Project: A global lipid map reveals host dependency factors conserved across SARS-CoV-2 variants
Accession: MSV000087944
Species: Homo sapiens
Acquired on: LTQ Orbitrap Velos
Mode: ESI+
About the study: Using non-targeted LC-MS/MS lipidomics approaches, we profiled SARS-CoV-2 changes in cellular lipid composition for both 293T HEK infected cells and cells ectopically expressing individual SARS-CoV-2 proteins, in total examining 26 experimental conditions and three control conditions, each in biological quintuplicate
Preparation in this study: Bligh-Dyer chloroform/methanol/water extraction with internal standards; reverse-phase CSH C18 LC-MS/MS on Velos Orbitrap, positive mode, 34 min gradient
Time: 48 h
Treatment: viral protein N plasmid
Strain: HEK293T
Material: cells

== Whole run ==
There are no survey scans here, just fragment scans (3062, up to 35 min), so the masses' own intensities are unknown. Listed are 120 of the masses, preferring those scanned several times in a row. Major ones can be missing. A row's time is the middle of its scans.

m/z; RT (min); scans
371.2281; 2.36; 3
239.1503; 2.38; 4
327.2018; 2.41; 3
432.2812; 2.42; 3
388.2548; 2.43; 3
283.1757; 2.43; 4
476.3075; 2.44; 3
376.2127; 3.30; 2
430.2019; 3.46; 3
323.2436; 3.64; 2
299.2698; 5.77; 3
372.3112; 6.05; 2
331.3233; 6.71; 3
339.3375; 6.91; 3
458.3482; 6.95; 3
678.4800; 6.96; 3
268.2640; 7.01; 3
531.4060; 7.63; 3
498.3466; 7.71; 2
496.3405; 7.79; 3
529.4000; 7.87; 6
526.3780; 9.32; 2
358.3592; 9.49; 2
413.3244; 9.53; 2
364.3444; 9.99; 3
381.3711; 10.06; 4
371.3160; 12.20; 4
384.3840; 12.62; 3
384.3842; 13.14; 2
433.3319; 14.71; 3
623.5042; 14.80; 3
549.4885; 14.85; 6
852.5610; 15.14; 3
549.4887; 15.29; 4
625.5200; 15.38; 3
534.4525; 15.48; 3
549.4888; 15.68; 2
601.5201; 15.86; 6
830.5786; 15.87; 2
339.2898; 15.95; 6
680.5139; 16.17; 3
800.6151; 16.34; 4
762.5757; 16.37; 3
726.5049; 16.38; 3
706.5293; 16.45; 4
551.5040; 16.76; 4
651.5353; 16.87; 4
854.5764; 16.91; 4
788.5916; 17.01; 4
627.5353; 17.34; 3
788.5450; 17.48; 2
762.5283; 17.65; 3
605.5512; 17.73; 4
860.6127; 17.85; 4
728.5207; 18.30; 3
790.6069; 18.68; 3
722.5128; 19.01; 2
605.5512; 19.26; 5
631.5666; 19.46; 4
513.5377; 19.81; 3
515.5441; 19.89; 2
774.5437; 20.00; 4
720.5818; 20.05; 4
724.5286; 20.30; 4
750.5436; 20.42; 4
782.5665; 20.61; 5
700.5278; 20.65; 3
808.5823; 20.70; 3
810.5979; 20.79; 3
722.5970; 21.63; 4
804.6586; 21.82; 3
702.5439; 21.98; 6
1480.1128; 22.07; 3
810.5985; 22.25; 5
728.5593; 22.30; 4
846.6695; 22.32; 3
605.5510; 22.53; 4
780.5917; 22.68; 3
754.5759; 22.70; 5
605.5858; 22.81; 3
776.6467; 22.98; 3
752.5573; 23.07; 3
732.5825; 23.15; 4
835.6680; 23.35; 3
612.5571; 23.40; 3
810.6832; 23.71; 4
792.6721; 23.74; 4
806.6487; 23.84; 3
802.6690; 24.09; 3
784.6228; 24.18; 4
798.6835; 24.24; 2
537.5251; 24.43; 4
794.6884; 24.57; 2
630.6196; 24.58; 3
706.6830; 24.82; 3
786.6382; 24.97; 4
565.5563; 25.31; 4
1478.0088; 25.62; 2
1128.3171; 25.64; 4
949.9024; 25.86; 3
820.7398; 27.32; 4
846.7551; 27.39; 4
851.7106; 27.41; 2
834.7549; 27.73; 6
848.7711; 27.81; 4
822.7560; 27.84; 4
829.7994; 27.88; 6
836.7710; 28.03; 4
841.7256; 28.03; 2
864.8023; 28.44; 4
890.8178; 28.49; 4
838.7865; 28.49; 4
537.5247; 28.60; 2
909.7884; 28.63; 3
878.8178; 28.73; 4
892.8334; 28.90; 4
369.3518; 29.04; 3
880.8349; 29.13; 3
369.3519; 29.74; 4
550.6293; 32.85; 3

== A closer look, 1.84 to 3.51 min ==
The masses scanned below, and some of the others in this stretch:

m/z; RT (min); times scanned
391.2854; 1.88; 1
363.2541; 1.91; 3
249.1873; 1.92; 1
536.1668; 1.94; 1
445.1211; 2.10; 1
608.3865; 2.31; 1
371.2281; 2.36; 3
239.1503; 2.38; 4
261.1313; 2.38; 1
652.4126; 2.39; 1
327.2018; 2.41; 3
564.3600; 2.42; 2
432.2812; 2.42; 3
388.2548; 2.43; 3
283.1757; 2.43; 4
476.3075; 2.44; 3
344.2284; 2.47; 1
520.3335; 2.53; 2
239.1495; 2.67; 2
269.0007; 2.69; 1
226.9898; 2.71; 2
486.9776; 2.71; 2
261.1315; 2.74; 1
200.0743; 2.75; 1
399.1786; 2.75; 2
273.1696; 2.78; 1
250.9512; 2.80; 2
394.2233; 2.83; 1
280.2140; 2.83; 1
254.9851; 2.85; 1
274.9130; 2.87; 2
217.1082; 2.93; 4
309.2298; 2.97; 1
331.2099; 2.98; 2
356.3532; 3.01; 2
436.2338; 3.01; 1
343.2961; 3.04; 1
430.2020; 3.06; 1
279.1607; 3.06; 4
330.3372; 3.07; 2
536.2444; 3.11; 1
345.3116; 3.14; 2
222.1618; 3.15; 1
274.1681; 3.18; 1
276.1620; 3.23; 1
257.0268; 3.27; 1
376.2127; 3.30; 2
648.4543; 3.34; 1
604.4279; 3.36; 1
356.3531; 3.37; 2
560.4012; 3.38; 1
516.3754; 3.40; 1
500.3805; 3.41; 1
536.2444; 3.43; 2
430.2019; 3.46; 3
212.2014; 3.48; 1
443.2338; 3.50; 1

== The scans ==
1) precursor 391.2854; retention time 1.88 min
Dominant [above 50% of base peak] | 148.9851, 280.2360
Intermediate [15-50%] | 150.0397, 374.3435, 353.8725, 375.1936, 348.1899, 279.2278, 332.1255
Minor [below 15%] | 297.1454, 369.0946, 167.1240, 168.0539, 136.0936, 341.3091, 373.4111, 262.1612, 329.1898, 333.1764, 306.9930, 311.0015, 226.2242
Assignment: Tentative composition C24H39O4+. This scan alone may not settle the call. Some main peaks are unassigned, so the spectrum may be mixed.

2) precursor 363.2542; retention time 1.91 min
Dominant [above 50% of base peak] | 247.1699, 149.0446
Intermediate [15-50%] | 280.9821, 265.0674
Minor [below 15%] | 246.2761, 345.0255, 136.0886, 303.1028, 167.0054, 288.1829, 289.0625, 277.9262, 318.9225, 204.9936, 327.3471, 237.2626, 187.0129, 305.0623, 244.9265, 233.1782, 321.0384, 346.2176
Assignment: Tentative composition C22H35O4+. This scan alone may not settle the call. Some main peaks are unassigned, so the spectrum may be mixed.

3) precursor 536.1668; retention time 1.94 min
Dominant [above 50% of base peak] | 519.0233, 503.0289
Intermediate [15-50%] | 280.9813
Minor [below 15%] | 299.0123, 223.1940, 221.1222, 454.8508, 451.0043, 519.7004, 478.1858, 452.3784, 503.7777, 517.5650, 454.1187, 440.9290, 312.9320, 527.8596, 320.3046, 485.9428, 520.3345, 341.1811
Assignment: Likely siloxane background ion. This scan alone may not settle the call.

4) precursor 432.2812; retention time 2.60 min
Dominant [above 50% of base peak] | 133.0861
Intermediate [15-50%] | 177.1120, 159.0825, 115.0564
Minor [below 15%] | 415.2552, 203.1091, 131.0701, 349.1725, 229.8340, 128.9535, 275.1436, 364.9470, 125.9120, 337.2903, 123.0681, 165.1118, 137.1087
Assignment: Likely Nonaethylene glycol, OCCOCCOCCOCCOCCOCCOCCOCCOCCO (C18H38O10, [M+NH4]+). Likely class: Organooxygen compounds.
Assigned peaks: 131.0701 C6H11O3+ | 133.0861 C6H13O3+ | 177.1120 C8H17O4+ | 415.2552 C18H39O10+ (NH3 lost)
Chance of each structure for C18H38O10 [M+NH4]+: 0.78 Nonaethylene glycol, OCCOCCOCCOCCOCCOCCOCCOCCOCCO | 0.22 something else

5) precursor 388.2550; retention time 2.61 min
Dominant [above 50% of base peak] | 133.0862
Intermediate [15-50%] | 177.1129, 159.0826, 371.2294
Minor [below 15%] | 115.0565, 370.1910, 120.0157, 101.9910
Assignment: Likely Octaethylene glycol, OCCOCCOCCOCCOCCOCCOCCOCCO (C16H34O9, [M+NH4]+). Likely class: Organooxygen compounds.
Assigned peaks: 133.0862 C6H13O3+ | 177.1129 C8H17O4+
Chance of each structure for C16H34O9 [M+NH4]+: 0.88 Octaethylene glycol, OCCOCCOCCOCCOCCOCCOCCOCCO | 0.12 something else

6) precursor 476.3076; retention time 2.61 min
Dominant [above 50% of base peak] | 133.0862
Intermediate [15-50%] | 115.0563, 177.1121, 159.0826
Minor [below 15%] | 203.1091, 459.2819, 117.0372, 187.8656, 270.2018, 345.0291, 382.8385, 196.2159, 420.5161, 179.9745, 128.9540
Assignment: Likely decaethylene glycol, OCCOCCOCCOCCOCCOCCOCCOCCOCCOCCO (C20H42O11, [M+NH4]+). This scan alone may not settle the call.
Assigned peaks: 133.0862 C6H13O3+ | 177.1121 C8H17O4+ | 459.2819 C20H43O11+ (NH3 lost)
Chance of each structure for C20H42O11 [M+NH4]+: 0.72 decaethylene glycol, OCCOCCOCCOCCOCCOCCOCCOCCOCCOCCO | 0.28 something else

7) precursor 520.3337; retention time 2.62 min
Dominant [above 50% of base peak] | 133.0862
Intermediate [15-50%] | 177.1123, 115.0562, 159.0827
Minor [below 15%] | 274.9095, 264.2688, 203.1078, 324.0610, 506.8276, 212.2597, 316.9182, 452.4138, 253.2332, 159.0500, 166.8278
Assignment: Likely undecaethylene glycol, OCCOCCOCCOCCOCCOCCOCCOCCOCCOCCOCCO (C22H46O12, [M+NH4]+). This scan alone may not settle the call.
Assigned peaks: 133.0862 C6H13O3+ | 177.1123 C8H17O4+ | 203.1078 C13H15O2+ | 264.2688 C18H34N+
Chance of each structure for C22H46O12 [M+NH4]+: 0.72 undecaethylene glycol, OCCOCCOCCOCCOCCOCCOCCOCCOCCOCCOCCO | 0.06 CCOC(O)COCCOCCOCCOCCOCCOCCOCCOCCOCCO | 0.22 something else

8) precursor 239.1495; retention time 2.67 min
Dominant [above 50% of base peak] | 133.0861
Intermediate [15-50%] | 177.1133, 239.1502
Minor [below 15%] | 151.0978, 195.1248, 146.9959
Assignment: [M+H]+ of C10H22O6; a weak lead is pentaethylene glycol, OCCOCCOCCOCCOCCO or something close to it. This scan alone may not settle the call.
Assigned peaks: 133.0861 C6H13O3+ | 177.1133 C8H17O4+ (C2H6O2 lost) | 239.1502 C10H23O6+ (precursor)
Chance of each structure for C10H22O6 [M+H]+: 0.27 pentaethylene glycol, OCCOCCOCCOCCOCCO | 0.73 something else

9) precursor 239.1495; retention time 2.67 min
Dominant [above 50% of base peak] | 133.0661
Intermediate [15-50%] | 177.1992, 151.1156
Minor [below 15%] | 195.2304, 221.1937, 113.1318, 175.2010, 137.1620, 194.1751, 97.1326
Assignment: Tentative composition C10H23O6+. This scan alone may not settle the call. Some main peaks are unassigned, so the spectrum may be mixed.

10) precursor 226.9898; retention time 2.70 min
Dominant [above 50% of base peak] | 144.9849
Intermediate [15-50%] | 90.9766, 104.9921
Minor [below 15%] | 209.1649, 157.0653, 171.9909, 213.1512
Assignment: Likely inorganic or metal-containing ion.

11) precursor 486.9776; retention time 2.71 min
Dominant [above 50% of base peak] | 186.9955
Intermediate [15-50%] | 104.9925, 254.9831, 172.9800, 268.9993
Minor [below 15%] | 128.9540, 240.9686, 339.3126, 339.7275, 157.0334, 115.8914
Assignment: Probably not a sample metabolite as such: salt cluster ion, C10H12O10F3Na6+.

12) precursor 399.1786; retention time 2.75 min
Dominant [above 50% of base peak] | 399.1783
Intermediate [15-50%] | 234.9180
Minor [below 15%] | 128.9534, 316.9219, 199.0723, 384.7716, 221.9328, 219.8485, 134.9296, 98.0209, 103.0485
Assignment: Tentative composition C21H28NaO6+. This scan alone may not settle the call.

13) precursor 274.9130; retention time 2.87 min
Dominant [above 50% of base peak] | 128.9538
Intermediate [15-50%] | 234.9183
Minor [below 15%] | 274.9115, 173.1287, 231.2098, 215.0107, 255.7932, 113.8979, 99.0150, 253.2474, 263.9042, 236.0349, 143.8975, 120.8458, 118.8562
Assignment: Likely inorganic or metal-containing ion.

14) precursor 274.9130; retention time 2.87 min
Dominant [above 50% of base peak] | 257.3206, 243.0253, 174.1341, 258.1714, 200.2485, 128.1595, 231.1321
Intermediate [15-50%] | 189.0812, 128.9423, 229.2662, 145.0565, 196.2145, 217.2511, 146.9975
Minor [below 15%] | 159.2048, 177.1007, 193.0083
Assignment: Likely inorganic or metal-containing ion. This scan alone may not settle the call.

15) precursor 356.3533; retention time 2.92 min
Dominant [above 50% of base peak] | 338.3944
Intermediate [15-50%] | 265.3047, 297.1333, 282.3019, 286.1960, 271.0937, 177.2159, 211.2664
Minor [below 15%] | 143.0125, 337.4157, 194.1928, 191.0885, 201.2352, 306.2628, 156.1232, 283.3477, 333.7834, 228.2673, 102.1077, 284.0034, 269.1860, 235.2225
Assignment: Tentative composition C22H46NO2+. This scan alone may not settle the call. Some main peaks are unassigned, so the spectrum may be mixed.

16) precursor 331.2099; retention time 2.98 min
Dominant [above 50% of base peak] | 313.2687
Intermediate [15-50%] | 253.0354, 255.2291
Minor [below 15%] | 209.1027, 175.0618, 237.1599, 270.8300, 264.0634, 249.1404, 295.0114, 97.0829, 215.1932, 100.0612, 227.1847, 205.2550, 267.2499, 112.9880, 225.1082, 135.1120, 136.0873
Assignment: Tentative composition C15H32NaO6+. Another ion of the same compound would help confirm this. Some main peaks are unassigned, so the spectrum may be mixed.

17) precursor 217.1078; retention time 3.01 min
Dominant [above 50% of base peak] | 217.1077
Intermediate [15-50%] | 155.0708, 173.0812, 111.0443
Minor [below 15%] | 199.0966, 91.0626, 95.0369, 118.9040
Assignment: Tentative composition C10H17O5+. This scan alone may not settle the call.
Assigned peaks: 111.0443 C6H7O2+ | 155.0708 C8H11O3+ (C2H6O2 lost) | 173.0812 C8H13O4+ (C2H4O lost) | 199.0966 C10H15O4+ (H2O lost) | 217.1077 C10H17O5+ (precursor)
Chance of each structure: 0.42 Lactone G (AA-DEG), O=C1CCCCC(=O)OCCOCCO1 as [M+H]+ | 0.05 bis(2-hydroxyethyl) hexanedioate, O=C(CCCCC(=O)OCCO)OCCO as [M+H-H2O]+ | 0.04 6-[2-(2-hydroxyethoxy)ethoxy]-6-oxohexanoic acid, O=C(O)CCCCC(=O)OCCOCCO as [M+H-H2O]+ | 0.49 something else

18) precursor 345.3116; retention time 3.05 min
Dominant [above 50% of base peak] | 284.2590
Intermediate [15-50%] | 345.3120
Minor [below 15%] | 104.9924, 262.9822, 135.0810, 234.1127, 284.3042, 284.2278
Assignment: Tentative composition C19H41N2O3+.
Assigned peaks: 135.0810 C9H11O+ | 284.2590 C17H34NO2+ (C2H7NO lost) | 345.3120 C19H41N2O3+ (precursor)
Chance of each structure for C19H40N2O3 [M+H]+: 0.13 C[N+](C)([O-])CCCNC(=O)CCCCCCCCCCCCCO (in silico) | 0.87 something else

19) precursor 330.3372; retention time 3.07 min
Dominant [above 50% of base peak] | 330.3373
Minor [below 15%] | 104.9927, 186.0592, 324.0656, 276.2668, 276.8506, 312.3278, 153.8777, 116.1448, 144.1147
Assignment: Tentative composition C20H44NO2+.

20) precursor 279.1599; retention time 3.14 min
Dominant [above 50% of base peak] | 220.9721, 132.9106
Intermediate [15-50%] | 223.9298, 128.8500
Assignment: Tentative composition C16H23O4+. This scan alone may not settle the call.

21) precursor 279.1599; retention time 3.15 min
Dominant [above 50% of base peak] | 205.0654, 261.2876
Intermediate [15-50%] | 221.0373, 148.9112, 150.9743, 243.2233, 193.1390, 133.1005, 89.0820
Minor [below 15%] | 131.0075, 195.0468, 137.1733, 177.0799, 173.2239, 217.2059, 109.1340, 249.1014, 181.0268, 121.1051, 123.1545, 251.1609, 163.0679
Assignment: Tentative composition C16H23O4+. This scan alone may not settle the call. Some main peaks are unassigned, so the spectrum may be mixed.

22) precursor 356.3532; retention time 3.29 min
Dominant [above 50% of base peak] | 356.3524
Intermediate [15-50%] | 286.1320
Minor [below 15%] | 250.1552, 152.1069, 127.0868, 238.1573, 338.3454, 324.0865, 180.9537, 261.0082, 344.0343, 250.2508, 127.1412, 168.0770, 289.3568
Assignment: Tentative composition C22H46NO2+. This scan alone may not settle the call.

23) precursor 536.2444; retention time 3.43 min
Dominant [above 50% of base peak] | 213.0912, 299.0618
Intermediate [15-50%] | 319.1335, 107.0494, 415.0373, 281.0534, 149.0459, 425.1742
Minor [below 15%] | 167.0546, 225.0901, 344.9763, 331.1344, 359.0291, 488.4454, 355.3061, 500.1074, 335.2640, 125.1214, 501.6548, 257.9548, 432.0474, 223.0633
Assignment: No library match. Formula: undetermined. By mass alone: 149.0459 C6H5N4O+, 107.0494 C7H7O+.

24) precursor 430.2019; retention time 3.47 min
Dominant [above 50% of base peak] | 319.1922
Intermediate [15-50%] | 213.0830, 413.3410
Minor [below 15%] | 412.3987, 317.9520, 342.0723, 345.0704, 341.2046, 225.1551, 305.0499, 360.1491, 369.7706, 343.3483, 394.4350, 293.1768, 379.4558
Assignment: Ion formula C27H28NO4+; adduct and structure open. This scan alone may not settle the call.

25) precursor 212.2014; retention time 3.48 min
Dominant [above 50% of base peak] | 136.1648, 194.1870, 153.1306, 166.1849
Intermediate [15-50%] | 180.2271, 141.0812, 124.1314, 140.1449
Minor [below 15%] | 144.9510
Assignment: Tentative composition C13H26NO+. This scan alone may not settle the call. Some main peaks are unassigned, so the spectrum may be mixed.

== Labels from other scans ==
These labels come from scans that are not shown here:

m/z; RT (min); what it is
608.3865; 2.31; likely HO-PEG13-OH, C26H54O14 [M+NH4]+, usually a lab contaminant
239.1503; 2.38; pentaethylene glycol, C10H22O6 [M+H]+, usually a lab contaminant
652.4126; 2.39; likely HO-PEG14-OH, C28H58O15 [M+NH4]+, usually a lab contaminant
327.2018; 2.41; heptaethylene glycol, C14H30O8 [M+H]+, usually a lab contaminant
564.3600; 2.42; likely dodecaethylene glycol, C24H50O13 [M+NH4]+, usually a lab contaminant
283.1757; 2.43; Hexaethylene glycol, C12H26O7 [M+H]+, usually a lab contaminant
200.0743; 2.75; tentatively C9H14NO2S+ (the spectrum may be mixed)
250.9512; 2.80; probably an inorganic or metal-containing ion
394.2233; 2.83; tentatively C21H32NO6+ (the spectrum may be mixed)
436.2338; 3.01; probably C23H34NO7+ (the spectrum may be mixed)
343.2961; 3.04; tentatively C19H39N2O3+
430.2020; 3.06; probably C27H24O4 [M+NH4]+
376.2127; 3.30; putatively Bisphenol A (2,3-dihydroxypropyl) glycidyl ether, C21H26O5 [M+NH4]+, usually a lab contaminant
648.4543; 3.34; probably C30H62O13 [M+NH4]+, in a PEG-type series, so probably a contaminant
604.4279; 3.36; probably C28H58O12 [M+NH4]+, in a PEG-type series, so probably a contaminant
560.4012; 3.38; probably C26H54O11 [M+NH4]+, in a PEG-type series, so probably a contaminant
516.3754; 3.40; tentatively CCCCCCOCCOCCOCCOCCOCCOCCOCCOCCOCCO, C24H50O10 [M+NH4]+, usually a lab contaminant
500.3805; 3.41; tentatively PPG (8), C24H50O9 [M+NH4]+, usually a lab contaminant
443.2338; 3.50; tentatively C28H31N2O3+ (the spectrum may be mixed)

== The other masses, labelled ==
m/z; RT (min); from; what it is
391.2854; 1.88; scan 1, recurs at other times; tentatively C24H39O4+ (the spectrum may be mixed) (perhaps background, or a peak's tail)
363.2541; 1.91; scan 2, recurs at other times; tentatively C22H35O4+ (the spectrum may be mixed) (perhaps background, or a peak's tail)
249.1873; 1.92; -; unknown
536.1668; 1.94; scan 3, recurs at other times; probably a siloxane background ion (perhaps background, or a peak's tail)
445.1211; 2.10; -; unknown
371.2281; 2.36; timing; probably [M+H]+ of the molecule that gives 388.2548 (likely Octaethylene glycol), usually a lab contaminant
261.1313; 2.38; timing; probably [M+Na]+ of the molecule that gives 239.1503 (pentaethylene glycol), usually a lab contaminant
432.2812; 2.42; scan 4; likely Nonaethylene glycol, C18H38O10 [M+NH4]+, usually a lab contaminant
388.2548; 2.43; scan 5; likely Octaethylene glycol, C16H34O9 [M+NH4]+, usually a lab contaminant
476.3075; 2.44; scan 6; likely decaethylene glycol, C20H42O11 [M+NH4]+, usually a lab contaminant
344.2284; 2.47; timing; probably [M+NH4]+ of the molecule that gives 327.2018 (heptaethylene glycol), usually a lab contaminant
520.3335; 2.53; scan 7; likely undecaethylene glycol, C22H46O12 [M+NH4]+, usually a lab contaminant
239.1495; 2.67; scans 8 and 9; tentatively pentaethylene glycol or an isomer, C10H22O6 [M+H]+, usually a lab contaminant
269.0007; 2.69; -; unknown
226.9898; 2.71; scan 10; probably an inorganic or metal-containing ion
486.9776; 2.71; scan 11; probably a salt cluster ion
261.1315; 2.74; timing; probably [M+Na]+ of the molecule that gives 239.1495 (tentatively pentaethylene glycol or an isomer), usually a lab contaminant
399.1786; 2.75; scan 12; tentatively C21H28NaO6+
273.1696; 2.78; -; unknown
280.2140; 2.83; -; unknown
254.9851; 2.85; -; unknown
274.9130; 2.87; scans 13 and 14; probably an inorganic or metal-containing ion
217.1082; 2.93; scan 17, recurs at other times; tentatively C10H17O5+ (perhaps background, or a peak's tail)
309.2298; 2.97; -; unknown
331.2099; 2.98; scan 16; tentatively C15H32NaO6+ (the spectrum may be mixed)
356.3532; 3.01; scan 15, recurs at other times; tentatively C22H46NO2+ (the spectrum may be mixed) (perhaps background, or a peak's tail)
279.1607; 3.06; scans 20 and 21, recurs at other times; tentatively C16H23O4+ (perhaps background, or a peak's tail)
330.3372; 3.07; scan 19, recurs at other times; tentatively C20H44NO2+ (perhaps background, or a peak's tail)
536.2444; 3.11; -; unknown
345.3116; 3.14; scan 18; tentatively C19H41N2O3+
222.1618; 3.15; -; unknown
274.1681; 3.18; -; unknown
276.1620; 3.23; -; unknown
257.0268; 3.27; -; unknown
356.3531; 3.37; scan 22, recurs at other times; tentatively C22H46NO2+ (perhaps background, or a peak's tail)
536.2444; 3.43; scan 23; unknown
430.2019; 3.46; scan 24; probably C27H28NO4+
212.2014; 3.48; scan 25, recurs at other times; tentatively C13H26NO+ (the spectrum may be mixed) (perhaps background, or a peak's tail)

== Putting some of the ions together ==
- At 2.38 min, 2 masses probably come from one molecule, pentaethylene glycol (C10H22O6), usually a lab contaminant: 239.1503 [M+H]+ and 261.1313 [M+Na]+.
- At 2.41 min, 2 masses probably come from one molecule, heptaethylene glycol (C14H30O8), usually a lab contaminant: 327.2018 [M+H]+ and 344.2284 [M+NH4]+.
- At 2.43 min, 2 masses probably come from one molecule, likely Octaethylene glycol (C16H34O9), usually a lab contaminant: 388.2548 [M+NH4]+ and 371.2281 [M+H]+.
- At 2.67 min, 2 masses probably come from one molecule, tentatively pentaethylene glycol or an isomer (C10H22O6), usually a lab contaminant: 239.1495 [M+H]+ and 261.1315 [M+Na]+.